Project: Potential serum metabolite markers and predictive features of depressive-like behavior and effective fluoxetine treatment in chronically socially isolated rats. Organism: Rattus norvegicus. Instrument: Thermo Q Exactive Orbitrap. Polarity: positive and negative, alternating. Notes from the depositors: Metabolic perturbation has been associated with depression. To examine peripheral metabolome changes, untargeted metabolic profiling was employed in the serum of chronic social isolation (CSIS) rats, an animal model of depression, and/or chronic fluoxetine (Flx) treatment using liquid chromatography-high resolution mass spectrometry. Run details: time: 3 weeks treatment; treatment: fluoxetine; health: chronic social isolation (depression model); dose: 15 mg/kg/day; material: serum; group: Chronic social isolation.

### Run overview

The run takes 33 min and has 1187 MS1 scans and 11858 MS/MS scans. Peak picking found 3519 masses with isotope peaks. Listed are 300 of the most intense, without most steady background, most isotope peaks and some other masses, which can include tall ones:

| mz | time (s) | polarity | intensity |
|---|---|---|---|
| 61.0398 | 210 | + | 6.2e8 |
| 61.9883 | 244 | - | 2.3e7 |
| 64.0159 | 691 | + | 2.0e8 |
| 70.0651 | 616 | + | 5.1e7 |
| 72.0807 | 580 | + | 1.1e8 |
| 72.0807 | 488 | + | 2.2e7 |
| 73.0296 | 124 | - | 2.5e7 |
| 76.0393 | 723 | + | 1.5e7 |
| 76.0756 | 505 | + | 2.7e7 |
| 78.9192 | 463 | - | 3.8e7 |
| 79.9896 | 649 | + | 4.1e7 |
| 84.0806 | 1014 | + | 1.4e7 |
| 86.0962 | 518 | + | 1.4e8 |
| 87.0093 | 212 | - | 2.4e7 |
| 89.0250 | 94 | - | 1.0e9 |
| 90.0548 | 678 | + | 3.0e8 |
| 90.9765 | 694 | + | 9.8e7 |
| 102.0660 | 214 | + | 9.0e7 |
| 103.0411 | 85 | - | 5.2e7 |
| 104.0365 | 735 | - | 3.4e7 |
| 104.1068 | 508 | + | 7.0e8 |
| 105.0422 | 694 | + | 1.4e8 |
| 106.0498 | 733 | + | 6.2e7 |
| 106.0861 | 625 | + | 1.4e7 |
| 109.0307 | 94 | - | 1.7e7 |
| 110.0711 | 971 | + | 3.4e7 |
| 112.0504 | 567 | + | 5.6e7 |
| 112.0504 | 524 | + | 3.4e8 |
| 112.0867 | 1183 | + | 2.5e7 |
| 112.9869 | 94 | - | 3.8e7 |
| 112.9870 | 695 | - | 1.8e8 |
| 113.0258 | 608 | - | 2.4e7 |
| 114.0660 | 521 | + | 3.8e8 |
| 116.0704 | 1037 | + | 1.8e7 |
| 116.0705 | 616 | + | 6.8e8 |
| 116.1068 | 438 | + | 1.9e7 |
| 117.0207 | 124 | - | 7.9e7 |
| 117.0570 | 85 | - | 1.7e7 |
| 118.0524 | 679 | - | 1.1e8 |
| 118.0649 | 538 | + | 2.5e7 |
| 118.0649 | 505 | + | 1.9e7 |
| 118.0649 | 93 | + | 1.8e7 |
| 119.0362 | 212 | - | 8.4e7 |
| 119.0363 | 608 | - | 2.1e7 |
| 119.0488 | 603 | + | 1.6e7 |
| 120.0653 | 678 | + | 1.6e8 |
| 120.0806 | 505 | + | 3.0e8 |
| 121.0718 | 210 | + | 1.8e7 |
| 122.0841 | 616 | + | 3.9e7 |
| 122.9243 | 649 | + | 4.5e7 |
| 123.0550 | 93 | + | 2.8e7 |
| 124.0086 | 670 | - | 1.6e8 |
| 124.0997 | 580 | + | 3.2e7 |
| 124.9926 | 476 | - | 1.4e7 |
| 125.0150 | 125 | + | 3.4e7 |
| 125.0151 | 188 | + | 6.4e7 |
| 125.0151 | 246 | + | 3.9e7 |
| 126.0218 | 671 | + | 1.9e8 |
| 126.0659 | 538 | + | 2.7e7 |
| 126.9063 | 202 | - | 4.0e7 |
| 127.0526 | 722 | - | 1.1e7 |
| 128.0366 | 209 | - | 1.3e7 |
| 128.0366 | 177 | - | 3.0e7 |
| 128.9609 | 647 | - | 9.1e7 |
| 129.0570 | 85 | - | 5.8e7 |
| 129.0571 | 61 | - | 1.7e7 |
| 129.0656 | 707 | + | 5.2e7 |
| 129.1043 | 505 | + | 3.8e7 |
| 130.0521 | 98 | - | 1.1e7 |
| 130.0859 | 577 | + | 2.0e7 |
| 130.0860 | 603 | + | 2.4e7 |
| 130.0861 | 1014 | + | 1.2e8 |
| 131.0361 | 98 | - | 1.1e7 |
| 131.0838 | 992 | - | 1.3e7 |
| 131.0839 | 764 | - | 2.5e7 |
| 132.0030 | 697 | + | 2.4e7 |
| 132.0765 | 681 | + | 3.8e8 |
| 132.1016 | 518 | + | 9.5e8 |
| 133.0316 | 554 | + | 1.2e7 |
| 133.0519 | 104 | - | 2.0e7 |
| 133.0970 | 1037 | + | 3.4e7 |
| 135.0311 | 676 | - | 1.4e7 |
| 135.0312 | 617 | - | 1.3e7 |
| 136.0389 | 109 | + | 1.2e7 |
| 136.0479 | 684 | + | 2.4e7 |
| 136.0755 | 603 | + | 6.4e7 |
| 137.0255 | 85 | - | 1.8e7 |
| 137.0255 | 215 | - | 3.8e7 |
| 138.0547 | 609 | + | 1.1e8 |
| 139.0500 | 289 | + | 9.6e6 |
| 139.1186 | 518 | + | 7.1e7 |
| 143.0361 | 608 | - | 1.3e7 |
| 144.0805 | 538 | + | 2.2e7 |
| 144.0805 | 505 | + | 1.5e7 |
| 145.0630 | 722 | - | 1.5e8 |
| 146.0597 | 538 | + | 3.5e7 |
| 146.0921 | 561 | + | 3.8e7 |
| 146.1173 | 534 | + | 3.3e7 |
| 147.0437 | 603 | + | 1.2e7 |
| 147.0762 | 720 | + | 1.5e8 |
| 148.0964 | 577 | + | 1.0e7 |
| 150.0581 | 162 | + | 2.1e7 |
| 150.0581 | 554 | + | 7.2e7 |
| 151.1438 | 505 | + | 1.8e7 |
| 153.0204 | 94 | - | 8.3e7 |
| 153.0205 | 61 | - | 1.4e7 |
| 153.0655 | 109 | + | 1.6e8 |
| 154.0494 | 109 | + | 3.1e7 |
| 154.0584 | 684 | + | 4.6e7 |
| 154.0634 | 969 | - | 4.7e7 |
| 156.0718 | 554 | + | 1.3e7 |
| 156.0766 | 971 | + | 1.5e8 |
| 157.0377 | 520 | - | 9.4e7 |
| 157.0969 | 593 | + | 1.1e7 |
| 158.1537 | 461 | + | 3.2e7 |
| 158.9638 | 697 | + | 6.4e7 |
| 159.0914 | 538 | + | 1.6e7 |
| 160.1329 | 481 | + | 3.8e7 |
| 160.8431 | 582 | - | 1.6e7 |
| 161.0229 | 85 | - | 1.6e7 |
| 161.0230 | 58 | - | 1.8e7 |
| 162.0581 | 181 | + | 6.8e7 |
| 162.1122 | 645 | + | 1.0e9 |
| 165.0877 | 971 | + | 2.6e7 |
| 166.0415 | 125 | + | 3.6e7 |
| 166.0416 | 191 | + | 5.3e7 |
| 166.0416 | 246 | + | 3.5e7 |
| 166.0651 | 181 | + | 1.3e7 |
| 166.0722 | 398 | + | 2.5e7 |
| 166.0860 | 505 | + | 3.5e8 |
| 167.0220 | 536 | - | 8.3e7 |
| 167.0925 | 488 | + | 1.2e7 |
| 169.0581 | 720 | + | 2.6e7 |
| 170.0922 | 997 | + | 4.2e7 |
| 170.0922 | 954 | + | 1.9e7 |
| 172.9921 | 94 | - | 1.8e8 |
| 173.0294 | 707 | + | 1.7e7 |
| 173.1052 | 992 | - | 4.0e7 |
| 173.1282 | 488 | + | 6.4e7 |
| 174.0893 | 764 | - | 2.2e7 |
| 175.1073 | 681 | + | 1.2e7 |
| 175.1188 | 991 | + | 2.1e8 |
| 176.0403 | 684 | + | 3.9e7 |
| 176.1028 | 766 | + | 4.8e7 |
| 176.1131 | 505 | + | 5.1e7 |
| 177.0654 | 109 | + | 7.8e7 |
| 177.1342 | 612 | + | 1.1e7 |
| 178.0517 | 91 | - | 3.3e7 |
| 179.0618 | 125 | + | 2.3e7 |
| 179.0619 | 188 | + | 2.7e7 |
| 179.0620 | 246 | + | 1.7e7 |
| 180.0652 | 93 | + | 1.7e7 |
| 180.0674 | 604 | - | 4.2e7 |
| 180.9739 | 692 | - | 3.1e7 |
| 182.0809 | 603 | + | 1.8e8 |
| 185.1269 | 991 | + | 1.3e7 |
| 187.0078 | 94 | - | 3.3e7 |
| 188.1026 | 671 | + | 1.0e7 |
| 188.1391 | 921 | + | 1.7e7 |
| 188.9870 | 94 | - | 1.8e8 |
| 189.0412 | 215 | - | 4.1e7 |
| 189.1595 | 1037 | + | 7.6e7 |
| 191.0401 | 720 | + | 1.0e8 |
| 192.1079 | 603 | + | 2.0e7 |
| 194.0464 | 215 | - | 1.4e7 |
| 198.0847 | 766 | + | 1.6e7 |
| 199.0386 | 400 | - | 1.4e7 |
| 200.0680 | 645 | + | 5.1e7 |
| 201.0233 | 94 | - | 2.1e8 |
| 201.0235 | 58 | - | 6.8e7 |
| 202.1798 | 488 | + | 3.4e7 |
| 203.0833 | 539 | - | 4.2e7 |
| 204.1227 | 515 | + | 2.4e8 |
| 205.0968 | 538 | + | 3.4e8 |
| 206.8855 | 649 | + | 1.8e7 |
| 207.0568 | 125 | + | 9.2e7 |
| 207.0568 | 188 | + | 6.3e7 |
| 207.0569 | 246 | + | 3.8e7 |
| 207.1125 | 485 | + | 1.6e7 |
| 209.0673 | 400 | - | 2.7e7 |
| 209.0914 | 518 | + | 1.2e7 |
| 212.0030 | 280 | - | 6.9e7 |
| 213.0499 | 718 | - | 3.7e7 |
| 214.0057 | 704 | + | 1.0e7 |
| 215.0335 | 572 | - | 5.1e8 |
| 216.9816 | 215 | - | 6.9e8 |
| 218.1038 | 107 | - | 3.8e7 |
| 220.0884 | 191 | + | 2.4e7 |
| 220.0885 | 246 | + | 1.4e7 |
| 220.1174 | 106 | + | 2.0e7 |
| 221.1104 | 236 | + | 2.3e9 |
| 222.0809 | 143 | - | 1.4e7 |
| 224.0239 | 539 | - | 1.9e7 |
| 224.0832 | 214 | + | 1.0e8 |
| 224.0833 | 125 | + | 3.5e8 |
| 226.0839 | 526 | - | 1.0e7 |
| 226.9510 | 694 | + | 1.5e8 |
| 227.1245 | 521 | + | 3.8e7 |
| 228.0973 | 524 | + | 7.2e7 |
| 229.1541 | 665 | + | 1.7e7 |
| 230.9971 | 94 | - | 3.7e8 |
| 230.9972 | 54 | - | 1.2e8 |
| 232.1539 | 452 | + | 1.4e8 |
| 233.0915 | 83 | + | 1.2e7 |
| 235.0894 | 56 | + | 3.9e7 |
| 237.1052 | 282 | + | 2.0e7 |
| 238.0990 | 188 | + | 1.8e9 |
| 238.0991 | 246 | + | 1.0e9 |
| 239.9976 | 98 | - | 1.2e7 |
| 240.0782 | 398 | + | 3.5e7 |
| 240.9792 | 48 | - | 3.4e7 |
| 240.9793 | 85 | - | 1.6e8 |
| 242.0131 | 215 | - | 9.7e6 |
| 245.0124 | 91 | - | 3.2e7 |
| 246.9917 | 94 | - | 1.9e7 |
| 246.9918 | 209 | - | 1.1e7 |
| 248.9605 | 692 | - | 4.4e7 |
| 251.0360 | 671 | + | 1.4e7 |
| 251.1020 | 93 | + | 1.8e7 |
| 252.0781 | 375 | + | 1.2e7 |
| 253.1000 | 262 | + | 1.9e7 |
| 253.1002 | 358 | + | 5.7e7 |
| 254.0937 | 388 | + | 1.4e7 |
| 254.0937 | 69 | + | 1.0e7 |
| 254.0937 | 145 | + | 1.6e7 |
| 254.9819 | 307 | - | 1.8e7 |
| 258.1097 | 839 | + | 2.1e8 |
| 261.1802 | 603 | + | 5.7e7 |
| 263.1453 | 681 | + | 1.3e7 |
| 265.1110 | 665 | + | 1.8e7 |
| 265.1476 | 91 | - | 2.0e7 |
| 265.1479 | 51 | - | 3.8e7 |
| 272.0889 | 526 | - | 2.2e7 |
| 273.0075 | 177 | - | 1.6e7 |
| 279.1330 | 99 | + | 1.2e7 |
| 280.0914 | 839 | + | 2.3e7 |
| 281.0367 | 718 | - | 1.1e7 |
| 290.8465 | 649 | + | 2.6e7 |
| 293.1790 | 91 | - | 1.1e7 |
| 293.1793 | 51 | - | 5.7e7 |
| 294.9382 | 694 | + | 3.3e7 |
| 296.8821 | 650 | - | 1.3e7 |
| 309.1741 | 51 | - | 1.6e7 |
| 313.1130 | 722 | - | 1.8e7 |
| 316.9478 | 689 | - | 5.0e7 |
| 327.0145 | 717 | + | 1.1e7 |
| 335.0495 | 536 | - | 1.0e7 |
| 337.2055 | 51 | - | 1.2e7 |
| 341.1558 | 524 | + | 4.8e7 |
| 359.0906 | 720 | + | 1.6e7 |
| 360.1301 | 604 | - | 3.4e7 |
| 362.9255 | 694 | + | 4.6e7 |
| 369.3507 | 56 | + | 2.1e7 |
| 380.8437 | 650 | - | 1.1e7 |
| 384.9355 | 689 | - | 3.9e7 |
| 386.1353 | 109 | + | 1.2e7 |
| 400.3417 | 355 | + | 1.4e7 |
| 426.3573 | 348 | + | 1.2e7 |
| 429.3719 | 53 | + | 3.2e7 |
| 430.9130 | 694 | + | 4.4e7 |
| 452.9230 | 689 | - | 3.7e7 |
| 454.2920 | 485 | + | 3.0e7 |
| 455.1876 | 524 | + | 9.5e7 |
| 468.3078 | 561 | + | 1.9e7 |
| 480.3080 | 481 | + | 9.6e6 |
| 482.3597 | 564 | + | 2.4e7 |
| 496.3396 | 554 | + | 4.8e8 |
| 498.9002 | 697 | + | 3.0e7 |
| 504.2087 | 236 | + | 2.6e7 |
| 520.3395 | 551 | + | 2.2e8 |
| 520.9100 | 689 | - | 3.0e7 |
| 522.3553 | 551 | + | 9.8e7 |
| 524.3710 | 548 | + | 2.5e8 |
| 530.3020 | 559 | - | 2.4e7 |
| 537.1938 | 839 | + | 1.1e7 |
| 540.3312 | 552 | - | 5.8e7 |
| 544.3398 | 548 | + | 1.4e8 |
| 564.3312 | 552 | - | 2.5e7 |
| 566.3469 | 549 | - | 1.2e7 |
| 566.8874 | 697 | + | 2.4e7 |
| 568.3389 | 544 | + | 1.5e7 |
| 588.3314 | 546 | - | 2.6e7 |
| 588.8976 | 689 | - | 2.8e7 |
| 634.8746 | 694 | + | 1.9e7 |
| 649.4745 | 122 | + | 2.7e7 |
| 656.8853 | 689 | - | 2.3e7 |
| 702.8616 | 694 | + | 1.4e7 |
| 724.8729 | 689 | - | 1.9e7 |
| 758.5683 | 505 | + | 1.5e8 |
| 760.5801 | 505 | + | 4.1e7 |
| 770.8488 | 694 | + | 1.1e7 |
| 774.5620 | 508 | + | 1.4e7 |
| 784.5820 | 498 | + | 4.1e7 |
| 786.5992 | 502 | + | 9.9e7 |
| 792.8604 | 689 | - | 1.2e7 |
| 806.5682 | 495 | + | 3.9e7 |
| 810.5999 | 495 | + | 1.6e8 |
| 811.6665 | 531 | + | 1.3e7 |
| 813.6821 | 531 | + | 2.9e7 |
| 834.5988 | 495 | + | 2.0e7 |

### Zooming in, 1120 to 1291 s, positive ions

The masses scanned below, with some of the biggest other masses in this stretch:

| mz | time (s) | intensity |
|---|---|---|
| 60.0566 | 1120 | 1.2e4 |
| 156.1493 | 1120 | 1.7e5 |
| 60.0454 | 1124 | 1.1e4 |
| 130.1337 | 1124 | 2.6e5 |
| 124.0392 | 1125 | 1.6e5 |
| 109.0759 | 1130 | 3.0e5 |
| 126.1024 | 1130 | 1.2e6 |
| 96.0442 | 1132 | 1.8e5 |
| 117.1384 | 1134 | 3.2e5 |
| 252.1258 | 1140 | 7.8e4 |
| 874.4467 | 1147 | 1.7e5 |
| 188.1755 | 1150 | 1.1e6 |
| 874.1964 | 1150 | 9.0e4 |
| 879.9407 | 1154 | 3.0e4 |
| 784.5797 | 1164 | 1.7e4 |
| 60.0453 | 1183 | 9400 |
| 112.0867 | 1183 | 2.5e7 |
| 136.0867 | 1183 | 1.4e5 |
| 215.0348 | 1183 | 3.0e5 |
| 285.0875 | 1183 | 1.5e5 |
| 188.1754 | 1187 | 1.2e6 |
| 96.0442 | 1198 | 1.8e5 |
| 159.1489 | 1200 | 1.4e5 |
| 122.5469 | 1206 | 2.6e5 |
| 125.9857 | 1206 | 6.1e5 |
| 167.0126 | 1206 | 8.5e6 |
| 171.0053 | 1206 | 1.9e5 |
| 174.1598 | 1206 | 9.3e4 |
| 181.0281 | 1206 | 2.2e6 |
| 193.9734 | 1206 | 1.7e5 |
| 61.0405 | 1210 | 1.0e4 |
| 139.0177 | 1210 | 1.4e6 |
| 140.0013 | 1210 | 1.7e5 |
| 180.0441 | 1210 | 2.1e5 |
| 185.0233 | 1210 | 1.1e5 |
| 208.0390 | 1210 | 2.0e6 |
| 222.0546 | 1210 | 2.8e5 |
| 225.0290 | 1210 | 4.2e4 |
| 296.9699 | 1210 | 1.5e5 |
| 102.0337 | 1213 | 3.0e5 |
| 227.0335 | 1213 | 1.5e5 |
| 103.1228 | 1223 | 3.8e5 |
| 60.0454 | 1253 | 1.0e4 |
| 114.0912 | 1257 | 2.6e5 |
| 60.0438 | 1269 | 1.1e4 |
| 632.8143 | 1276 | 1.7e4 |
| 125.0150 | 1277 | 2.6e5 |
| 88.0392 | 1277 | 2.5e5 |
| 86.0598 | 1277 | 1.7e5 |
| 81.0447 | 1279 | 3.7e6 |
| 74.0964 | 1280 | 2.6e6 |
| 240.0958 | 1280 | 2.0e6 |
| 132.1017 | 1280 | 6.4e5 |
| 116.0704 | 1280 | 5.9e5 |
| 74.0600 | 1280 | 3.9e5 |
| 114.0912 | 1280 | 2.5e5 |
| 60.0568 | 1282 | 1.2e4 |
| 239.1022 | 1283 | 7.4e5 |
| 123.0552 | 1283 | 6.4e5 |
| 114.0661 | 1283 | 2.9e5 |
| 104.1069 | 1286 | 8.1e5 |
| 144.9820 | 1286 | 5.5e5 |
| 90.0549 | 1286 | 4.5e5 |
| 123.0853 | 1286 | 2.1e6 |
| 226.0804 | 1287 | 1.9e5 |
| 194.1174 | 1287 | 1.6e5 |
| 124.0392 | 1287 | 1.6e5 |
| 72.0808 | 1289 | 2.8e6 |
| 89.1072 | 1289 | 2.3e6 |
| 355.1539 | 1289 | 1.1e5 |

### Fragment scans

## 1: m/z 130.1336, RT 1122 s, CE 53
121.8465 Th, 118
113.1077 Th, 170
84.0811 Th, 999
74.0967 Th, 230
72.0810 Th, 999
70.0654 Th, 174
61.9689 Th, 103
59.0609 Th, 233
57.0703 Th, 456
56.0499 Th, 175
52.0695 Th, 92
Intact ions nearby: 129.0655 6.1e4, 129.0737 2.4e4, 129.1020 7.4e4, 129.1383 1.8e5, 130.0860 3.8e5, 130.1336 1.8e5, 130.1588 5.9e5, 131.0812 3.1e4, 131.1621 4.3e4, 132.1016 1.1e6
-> C6H16N3+; most likely C6H15N3 as [M+H]+. No structure assigned. Confidence 0.98.
Peaks:
56.0499 = C3H6N+
57.0703 = C4H9+
59.0609 = C2H7N2+
70.0654 = C4H8N+
72.0810 = C4H10N+
74.0967 = C4H12N+
84.0811 = C5H10N+
113.1077 = C6H13N2+
Chance of each structure for C6H15N3 [M+H]+:
N=CCNCCCCN (in silico) 0.20
other 0.80

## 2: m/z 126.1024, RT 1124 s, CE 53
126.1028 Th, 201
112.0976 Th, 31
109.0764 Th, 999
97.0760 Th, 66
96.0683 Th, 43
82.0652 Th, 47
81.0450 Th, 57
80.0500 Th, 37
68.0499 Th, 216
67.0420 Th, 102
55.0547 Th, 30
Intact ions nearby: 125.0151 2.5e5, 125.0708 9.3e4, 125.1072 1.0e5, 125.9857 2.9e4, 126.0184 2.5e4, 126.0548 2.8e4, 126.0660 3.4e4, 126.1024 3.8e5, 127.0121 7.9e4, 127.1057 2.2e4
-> C6H12N3+; most likely C6H11N3 as [M+H]+. No structure assigned. Confidence 0.99.
Peaks:
68.0499 = C4H6N+
81.0450 = C4H5N2+
82.0652 = C5H8N+
97.0760 = C5H9N2+
109.0764 = C6H9N2+
126.1028 = C6H12N3+ precursor

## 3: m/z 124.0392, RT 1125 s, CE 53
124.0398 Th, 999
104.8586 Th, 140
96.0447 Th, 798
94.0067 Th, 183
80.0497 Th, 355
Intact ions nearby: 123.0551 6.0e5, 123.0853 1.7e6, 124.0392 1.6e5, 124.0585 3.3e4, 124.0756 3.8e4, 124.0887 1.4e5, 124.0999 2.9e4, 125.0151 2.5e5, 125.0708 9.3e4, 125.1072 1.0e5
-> C6H6NO2+; most likely C6H5NO2 as [M+H]+. No structure assigned. Confidence 0.92. Likely class: Pyridines and derivatives.
Peaks:
80.0497 = C5H6N+
96.0447 = C5H6NO+
124.0398 = C6H6NO2+ precursor
Chance of each structure for C6H5NO2 [M+H]+:
nicotinic acid, O=C(O)c1cccnc1 0.48
Isonicotinic acid, O=C(O)c1ccncc1 0.12
other 0.40

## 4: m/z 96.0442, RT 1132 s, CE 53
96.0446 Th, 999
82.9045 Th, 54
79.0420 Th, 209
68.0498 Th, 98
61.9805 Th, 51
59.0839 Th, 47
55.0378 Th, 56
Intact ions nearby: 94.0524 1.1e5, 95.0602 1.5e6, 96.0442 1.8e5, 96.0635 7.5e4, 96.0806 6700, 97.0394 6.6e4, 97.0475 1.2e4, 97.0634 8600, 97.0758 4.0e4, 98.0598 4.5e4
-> C5H6NO+; most likely C5H5NO as [M+H]+. No structure assigned. This scan alone may not settle the call. Confidence 0.76.
Peaks:
68.0498 = C4H6N+
79.0420 = C5H5N+•
96.0446 = C5H6NO+ precursor
Chance of each structure for C5H5NO [M+H]+:
Pyridine-N-oxide, [O-][n+]1ccccc1 0.45
N-cyclopenta-2,4-dien-1-ylidenehydroxylamine, ON=C1C=CC=C1 0.28
other 0.27

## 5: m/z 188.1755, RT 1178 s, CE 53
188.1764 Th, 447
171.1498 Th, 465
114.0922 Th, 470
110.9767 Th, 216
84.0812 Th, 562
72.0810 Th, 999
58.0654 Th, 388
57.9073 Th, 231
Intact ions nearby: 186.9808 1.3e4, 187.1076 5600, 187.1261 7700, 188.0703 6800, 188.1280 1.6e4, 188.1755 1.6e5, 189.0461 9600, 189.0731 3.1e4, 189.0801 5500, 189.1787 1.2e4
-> Level 3: C9H21N3O | [M+H]+ | N8-Acetylspermidine or isomer | CC(O)=NCCCCNCCCN.
Peaks:
58.0654 = C3H8N+
72.0810 = C4H10N+
84.0812 = C5H10N+
114.0922 = C6H12NO+
171.1498 = C9H19N2O+
188.1764 = C9H22N3O+ precursor

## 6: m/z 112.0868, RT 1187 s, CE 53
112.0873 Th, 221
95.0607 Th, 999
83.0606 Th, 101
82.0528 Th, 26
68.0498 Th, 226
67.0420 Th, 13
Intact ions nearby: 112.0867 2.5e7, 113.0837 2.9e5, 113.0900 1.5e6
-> C5H9N3, seen as [M+H]+. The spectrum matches Histamine, NCCc1c[nH]cn1 (MSI level 2).
Peaks:
68.0498 = C4H6N+
83.0606 = C4H7N2+
95.0607 = C5H7N2+
112.0873 = C5H10N3+ precursor

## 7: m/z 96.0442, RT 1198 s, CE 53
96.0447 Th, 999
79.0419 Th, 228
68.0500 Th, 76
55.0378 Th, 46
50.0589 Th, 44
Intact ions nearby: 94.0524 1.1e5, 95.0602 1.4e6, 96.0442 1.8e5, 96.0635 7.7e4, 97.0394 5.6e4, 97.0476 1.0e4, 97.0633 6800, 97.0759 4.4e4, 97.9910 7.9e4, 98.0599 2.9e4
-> Ion formula C5H6NO+; adduct and structure open. May be an in-source fragment. Confidence 1.00.
Peaks:
68.0500 = C4H6N+
79.0419 = C5H5N+•
96.0447 = C5H6NO+ precursor

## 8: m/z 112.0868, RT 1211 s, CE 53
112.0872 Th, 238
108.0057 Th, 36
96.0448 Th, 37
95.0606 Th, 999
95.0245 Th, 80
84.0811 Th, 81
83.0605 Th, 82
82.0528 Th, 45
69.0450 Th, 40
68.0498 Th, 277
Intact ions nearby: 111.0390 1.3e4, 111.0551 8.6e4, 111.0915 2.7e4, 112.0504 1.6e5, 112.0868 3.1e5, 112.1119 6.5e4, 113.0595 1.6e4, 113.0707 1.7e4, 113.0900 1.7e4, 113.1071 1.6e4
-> Best structure, with high confidence: Histamine, NCCc1c[nH]cn1 (C5H9N3, [M+H]+). Confidence 0.94.
Peaks:
68.0498 = C4H6N+
69.0450 = C3H5N2+
83.0605 = C4H7N2+
95.0606 = C5H7N2+
112.0872 = C5H10N3+ precursor
Chance of each structure for C5H9N3 [M+H]+:
Histamine, NCCc1c[nH]cn1 0.94
other 0.06

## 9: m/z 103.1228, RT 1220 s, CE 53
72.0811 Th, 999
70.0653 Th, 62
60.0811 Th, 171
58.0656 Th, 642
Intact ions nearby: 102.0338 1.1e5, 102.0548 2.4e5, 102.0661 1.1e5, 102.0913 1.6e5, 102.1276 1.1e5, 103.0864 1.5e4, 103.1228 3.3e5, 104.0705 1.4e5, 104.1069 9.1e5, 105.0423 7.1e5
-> C5H15N2+; most likely C5H14N2 as [M+H]+. No structure assigned. Confidence 0.98. Likely class: Organonitrogen compounds.
Peaks:
58.0656 = C3H8N+
60.0811 = C3H10N+
72.0811 = C4H10N+

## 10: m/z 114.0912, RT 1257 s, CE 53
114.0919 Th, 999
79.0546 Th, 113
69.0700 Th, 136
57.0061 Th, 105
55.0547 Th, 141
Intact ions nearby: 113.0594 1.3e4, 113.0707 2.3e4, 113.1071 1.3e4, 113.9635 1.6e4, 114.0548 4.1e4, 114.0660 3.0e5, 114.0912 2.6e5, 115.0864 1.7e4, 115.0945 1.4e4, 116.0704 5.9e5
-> Ion formula C6H12NO+; adduct and structure open. Confidence 1.00.
Peaks:
55.0547 = C4H7+
69.0700 = C5H9+
79.0546 = C6H7+
114.0919 = C6H12NO+ precursor

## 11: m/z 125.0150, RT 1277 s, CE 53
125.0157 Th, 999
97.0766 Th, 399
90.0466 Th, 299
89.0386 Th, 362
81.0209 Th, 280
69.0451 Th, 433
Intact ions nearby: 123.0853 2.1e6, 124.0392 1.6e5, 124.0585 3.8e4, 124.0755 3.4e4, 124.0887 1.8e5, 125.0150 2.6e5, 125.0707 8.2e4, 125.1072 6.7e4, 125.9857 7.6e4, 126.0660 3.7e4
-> Ion formula C7H6Cl+; adduct and structure open. This scan alone may not settle the call.

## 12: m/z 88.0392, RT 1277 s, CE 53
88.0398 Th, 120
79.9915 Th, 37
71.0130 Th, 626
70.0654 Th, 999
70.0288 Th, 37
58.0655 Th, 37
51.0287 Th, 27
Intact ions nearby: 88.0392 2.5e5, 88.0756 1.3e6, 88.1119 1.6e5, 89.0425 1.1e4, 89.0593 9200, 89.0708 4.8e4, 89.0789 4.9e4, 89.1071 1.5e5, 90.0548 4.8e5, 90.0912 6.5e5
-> Ion formula C3H6NO2+; adduct and structure open. The spectrum may be mixed.

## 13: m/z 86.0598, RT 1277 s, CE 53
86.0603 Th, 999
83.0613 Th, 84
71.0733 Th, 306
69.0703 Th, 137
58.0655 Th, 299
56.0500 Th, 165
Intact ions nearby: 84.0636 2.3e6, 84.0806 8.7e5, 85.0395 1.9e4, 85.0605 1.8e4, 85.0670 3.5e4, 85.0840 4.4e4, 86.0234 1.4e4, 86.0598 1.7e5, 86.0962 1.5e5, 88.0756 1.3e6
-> C4H8NO+; most likely C4H7NO as [M+H]+. No structure assigned.

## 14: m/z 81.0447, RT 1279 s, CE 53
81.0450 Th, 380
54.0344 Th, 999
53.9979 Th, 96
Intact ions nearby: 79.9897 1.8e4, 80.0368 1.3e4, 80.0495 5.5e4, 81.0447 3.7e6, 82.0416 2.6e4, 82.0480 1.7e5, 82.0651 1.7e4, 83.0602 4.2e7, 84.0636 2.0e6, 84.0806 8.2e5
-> C4H5N2+; most likely C4H4N2 as [M+H]+. No structure assigned. Confidence 0.88.
Peaks:
54.0344 = C3H4N+
81.0450 = C4H5N2+ precursor
Chance of each structure for C4H4N2 [M+H]+:
Pyrimidine, c1cncnc1 0.29
Pyridazine, c1ccnnc1 0.07
Pyrazine, c1cnccn1 0.07
other 0.57

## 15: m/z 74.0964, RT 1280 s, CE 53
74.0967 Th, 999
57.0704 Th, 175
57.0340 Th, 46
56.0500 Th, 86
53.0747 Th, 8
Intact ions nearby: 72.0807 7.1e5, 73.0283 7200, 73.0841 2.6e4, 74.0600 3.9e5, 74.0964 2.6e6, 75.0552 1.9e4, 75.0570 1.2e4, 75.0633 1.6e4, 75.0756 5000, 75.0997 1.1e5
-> Ion formula C4H12N+; adduct and structure open. Confidence 1.00.
Peaks:
57.0704 = C4H9+
74.0967 = C4H12N+ precursor

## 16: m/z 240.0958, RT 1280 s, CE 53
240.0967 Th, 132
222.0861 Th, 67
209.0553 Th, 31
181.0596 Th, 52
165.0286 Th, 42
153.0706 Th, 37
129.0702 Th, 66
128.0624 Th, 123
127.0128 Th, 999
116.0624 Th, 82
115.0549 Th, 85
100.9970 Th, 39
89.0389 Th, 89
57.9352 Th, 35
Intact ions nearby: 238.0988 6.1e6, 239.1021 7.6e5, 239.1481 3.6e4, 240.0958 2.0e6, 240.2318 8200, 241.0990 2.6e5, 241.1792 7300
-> Ion formula C13H17ClNO+; adduct and structure open. What was isolated is the M+2 isotope of that ion.

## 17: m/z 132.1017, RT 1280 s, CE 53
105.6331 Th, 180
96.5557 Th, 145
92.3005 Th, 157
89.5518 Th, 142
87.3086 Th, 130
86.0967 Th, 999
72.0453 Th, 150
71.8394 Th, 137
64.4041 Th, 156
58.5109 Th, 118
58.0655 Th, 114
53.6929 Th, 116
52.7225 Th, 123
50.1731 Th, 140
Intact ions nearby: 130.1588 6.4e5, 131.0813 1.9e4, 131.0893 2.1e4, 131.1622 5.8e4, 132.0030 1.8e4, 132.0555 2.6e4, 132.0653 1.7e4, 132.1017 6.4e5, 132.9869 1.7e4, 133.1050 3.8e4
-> C6H14NO2+; most likely C6H13NO2 as [M+H]+. No structure assigned. Some main peaks are unassigned, so the spectrum may be mixed.

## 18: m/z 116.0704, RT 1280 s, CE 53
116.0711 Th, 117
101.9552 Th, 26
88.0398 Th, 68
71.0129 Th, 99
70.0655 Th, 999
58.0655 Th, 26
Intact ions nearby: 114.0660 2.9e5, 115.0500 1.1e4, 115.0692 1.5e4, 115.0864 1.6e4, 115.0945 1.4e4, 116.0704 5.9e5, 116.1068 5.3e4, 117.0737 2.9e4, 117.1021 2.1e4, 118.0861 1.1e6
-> [M+H]+ of C5H9NO2; best candidate, uncertain: Proline, O=C(O)C1CCCN1. Confidence 0.59.
Peaks:
70.0655 = C4H8N+
71.0129 = C3H3O2+
88.0398 = C3H6NO2+
116.0711 = C5H10NO2+ precursor
Chance of each structure for C5H9NO2 [M+H]+:
Proline, O=C(O)C1CCCN1 0.59
other 0.41

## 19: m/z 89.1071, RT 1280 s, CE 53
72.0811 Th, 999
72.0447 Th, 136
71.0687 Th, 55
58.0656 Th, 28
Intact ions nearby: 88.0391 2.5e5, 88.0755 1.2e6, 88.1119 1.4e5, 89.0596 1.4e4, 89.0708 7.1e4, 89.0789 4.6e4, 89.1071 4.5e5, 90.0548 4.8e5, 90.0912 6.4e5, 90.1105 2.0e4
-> Best structure, with high confidence: Putrescine, NCCCCN (C4H12N2, [M+H]+). Confidence 0.91.
Peaks:
72.0811 = C4H10N+
Chance of each structure for C4H12N2 [M+H]+:
Putrescine, NCCCCN 0.91
other 0.09

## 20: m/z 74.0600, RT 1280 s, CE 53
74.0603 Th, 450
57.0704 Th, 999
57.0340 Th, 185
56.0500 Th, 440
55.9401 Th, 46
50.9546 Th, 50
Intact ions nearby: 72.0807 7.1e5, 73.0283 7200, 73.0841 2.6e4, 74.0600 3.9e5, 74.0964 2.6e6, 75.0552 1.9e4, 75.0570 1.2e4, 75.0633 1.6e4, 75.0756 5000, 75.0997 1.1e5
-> Best ion formula, uncertain: C3H8NO+. The call may need more than this one scan. The spectrum may be mixed.

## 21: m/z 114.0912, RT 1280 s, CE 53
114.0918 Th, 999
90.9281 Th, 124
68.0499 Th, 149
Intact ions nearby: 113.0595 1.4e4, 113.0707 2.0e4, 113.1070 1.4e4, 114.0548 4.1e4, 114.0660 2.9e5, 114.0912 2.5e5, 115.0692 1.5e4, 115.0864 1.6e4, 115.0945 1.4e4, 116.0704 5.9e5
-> Ion formula C6H12NO+; adduct and structure open. This scan alone may not settle the call. Confidence 0.94. The spectrum may be mixed.
Peaks:
68.0499 = C4H6N+
114.0918 = C6H12NO+ precursor
Chance of each structure for C6H11NO [M+H]+:
8-oxa-3-azabicyclo[3.2.1]octane, C1CC2CNCC1O2 0.10
3-oxa-8-azabicyclo[3.2.1]octane, C1CC2COCC1N2 0.05
7-oxabicyclo[2.2.1]heptan-2-amine, NC1CC2CCC1O2 0.05
3,3a,4,5,6,6a-hexahydro-2H-furo[2,3-c]pyrrole, C1CC2CNCC2O1 0.03
3-aminocyclohex-3-en-1-ol, NC1=CCCC(O)C1 0.03
other 0.74

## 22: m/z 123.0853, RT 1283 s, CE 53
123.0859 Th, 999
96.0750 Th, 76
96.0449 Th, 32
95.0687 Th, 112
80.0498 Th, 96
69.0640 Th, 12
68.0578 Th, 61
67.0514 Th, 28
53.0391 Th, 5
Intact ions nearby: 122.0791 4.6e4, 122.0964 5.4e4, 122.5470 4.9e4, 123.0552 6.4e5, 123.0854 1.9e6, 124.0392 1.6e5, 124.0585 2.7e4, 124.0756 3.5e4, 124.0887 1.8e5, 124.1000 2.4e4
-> Neutral losses: HCN to 96.0750.

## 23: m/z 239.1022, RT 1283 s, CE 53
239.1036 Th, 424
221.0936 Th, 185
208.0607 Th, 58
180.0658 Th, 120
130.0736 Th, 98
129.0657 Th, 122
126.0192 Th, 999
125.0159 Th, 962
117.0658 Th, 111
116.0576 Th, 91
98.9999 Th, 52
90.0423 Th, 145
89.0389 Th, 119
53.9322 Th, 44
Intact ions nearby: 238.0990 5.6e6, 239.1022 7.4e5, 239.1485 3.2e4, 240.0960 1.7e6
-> Ion formula C13H17ClNO+; adduct and structure open. What was isolated is the M+1 isotope of that ion.

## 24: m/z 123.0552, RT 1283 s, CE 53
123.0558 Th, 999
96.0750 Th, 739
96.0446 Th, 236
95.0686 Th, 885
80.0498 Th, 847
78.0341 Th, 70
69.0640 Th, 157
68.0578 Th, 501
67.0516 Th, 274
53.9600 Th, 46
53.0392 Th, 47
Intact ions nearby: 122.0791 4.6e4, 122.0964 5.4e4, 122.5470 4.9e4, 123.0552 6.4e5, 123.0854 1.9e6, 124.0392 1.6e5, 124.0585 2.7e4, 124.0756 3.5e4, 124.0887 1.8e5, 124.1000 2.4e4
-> Ion formula C6H7N2O+; adduct and structure open. The spectrum may be mixed.

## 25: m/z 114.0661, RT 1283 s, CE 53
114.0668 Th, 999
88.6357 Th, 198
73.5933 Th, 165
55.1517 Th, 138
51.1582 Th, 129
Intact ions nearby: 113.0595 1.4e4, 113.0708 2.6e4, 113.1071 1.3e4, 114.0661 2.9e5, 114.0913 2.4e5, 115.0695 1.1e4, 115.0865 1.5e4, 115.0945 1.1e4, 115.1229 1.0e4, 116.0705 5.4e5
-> Ion formula C4H8N3O+; adduct and structure open. This scan alone may not settle the call. The spectrum may be mixed.

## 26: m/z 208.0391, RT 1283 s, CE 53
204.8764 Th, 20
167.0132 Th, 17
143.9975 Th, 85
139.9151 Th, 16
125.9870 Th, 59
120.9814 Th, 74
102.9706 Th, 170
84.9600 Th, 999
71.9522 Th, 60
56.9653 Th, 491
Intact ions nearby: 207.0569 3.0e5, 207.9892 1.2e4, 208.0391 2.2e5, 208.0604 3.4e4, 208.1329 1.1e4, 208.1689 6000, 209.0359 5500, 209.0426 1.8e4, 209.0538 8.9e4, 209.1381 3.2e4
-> Likely inorganic or metal-containing ion. Confidence 0.80.

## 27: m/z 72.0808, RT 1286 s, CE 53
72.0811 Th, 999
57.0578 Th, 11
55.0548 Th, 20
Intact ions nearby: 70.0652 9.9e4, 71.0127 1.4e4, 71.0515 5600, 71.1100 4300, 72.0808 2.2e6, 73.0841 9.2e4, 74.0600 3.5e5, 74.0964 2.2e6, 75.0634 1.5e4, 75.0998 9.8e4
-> Comes out with scan 19, and the two masses fit one molecule, C4H12N2, as [M+H]+ there and [M+H-NH3]+ here. That would make the ion C4H10N+.
Peaks:
55.0548 = C4H7+
72.0811 = C4H10N+ precursor
Chance of each structure:
Pyrrolidine, C1CCNC1 as [M+H]+ 0.38
1-amino-2-methylpropan-2-ol, CC(C)(O)CN as [M+H-H2O]+ 0.05
other 0.57

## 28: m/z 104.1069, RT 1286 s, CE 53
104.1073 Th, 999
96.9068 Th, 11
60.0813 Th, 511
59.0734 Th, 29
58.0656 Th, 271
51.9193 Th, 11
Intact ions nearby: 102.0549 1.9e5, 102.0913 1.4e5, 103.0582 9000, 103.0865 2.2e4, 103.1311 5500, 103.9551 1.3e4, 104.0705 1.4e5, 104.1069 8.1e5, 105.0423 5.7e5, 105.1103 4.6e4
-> [M]+ of C5H14NO; best candidate, uncertain: Choline, C[N+](C)(C)CCO. Confidence 0.67.
Peaks:
58.0656 = C3H8N+
60.0813 = C3H10N+
104.1073 = C5H14NO+ precursor
Chance of each structure for C5H14NO [M]+:
Choline, C[N+](C)(C)CCO 0.67
other 0.33

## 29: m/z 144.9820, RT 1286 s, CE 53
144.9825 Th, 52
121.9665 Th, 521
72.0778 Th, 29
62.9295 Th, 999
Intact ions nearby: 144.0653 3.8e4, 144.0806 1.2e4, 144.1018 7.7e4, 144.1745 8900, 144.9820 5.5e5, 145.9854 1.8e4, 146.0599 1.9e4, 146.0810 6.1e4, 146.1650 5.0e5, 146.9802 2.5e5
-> Likely inorganic or metal-containing ion. This scan alone may not settle the call. Confidence 0.78.

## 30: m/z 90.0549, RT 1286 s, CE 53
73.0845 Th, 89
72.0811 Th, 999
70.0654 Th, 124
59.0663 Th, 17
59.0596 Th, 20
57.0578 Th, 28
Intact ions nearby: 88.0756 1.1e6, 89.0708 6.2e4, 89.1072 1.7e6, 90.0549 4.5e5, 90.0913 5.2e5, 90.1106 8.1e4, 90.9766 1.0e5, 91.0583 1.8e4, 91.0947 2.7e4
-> Ion formula C3H8NO2+; adduct and structure open. Some main peaks are unassigned, so the spectrum may be mixed. The spectrum may be mixed.

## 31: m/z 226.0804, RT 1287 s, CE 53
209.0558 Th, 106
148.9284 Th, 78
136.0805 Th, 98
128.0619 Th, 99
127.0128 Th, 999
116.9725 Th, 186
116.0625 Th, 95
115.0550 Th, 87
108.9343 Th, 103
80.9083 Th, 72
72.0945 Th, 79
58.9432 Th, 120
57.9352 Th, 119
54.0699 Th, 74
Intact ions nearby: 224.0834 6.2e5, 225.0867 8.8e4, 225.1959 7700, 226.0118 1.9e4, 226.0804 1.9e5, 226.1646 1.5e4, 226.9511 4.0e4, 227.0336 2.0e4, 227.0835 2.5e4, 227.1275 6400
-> Ion formula C12H15ClNO+; adduct and structure open. What was isolated is the M+2 isotope of that ion.

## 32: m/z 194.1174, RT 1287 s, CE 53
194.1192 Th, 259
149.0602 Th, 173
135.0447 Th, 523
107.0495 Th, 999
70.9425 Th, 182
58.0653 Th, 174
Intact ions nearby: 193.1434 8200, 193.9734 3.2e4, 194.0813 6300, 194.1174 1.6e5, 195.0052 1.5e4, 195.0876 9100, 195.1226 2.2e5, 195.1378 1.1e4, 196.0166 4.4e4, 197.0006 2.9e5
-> Neutral losses: C2H7N to 149.0602, C3H9N to 135.0447.

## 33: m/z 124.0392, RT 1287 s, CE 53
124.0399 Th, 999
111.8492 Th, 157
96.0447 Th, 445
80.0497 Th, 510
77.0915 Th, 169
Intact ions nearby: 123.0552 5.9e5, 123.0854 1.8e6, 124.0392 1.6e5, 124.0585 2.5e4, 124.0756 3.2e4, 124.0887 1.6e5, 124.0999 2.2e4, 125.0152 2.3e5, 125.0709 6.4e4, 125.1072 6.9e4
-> Tentatively nicotinic acid, O=C(O)c1cccnc1 or a related isomer (C6H5NO2, [M+H]+). Confidence 0.61. The spectrum may be mixed.
Peaks:
80.0497 = C5H6N+
96.0447 = C5H6NO+
124.0399 = C6H6NO2+ precursor
Chance of each structure for C6H5NO2 [M+H]+:
nicotinic acid, O=C(O)c1cccnc1 0.48
Isonicotinic acid, O=C(O)c1ccncc1 0.20
other 0.32

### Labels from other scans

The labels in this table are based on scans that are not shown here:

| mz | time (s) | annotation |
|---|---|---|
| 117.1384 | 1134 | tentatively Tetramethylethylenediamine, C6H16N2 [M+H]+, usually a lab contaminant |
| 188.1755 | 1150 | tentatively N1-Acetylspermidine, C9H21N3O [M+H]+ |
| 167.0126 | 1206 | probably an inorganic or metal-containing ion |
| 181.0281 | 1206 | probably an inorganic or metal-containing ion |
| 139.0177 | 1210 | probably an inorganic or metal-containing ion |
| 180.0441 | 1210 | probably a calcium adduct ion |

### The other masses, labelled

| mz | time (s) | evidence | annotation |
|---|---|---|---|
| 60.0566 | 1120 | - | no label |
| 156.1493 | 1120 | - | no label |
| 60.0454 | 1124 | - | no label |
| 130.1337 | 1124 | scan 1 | probably C6H15N3 [M+H]+ |
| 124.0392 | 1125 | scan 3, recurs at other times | probably C6H5NO2 [M+H]+ (perhaps background, or a peak's tail) |
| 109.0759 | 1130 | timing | probably [M+H-NH3]+ of the molecule that gives 126.1024 (C6H11N3) |
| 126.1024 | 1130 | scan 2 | probably C6H11N3 [M+H]+ |
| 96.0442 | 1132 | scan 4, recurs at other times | probably C5H5NO [M+H]+ (perhaps background, or a peak's tail) |
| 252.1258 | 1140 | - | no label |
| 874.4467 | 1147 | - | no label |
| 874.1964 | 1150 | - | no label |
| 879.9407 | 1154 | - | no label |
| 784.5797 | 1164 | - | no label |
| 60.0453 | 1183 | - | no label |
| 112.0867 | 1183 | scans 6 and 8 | putatively Histamine, C5H9N3 [M+H]+ |
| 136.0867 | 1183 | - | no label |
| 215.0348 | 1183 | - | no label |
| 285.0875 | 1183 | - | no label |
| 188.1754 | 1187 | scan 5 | tentatively N8-Acetylspermidine or an isomer, C9H21N3O [M+H]+ |
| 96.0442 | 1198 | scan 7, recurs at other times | C5H6NO+ (perhaps background, or a peak's tail) |
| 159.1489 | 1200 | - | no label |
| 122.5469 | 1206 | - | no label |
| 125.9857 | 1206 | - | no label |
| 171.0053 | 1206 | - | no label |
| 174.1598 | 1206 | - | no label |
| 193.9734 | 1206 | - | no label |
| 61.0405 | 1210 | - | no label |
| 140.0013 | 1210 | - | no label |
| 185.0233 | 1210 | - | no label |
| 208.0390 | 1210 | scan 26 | probably an inorganic or metal-containing ion |
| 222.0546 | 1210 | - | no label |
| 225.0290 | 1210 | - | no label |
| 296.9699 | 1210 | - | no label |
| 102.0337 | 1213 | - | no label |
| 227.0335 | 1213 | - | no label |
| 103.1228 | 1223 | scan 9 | probably C5H14N2 [M+H]+ |
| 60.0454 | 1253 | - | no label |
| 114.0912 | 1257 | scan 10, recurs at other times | C6H12NO+ (perhaps background, or a peak's tail) |
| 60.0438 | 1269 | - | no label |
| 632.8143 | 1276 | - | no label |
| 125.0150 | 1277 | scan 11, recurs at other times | probably C7H6Cl+ (perhaps background, or a peak's tail) |
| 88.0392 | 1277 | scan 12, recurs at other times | probably C3H6NO2+ (the spectrum may be mixed) (perhaps background, or a peak's tail) |
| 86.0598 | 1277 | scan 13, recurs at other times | probably C4H7NO [M+H]+ (perhaps background, or a peak's tail) |
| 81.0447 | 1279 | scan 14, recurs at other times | probably C4H4N2 [M+H]+ (perhaps background, or a peak's tail) |
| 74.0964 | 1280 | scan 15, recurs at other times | C4H12N+ (perhaps background, or a peak's tail) |
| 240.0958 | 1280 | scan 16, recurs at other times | perhaps an isotope peak of C13H17ClNO+ (perhaps background, or a peak's tail) |
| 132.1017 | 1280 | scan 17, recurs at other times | probably C6H13NO2 [M+H]+ (the spectrum may be mixed) (perhaps background, or a peak's tail) |
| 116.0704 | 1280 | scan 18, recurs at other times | tentatively Proline, C5H9NO2 [M+H]+ (perhaps background, or a peak's tail) |
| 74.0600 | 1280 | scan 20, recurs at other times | tentatively C3H8NO+ (the spectrum may be mixed) (perhaps background, or a peak's tail) |
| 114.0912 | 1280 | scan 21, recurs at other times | probably C6H12NO+ (the spectrum may be mixed) (perhaps background, or a peak's tail) |
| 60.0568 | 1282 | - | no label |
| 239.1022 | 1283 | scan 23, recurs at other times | perhaps an isotope peak of C13H17ClNO+ (perhaps background, or a peak's tail) |
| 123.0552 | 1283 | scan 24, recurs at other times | probably C6H7N2O+ (the spectrum may be mixed) (perhaps background, or a peak's tail) |
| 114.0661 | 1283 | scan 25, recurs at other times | probably C4H8N3O+ (the spectrum may be mixed) (perhaps background, or a peak's tail) |
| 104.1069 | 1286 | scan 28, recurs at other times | tentatively Choline, C5H14NO [M]+ (perhaps background, or a peak's tail) |
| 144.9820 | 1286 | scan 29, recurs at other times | probably an inorganic or metal-containing ion (perhaps background, or a peak's tail) |
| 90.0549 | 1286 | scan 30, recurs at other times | probably C3H8NO2+ (the spectrum may be mixed) (perhaps background, or a peak's tail) |
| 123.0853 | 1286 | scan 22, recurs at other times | no label (perhaps background, or a peak's tail) |
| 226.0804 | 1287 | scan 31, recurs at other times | perhaps an isotope peak of C12H15ClNO+ (perhaps background, or a peak's tail) |
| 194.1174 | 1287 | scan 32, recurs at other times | no label (perhaps background, or a peak's tail) |
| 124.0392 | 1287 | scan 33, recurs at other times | tentatively nicotinic acid or an isomer, C6H5NO2 [M+H]+ (the spectrum may be mixed) (perhaps background, or a peak's tail) |
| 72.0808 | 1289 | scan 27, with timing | probably [M+H-NH3]+ of the molecule that gives 89.1072 (Putrescine) |
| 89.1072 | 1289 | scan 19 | Putrescine, C4H12N2 [M+H]+ |
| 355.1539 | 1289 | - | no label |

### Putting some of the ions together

- At 1130 s, 2 masses probably come from one molecule, C6H11N3: 126.1024 [M+H]+ and 109.0759 [M+H-NH3]+.
- At 1289 s, 2 masses probably come from one molecule, Putrescine (C4H12N2): 89.1072 [M+H]+ and 72.0808 [M+H-NH3]+.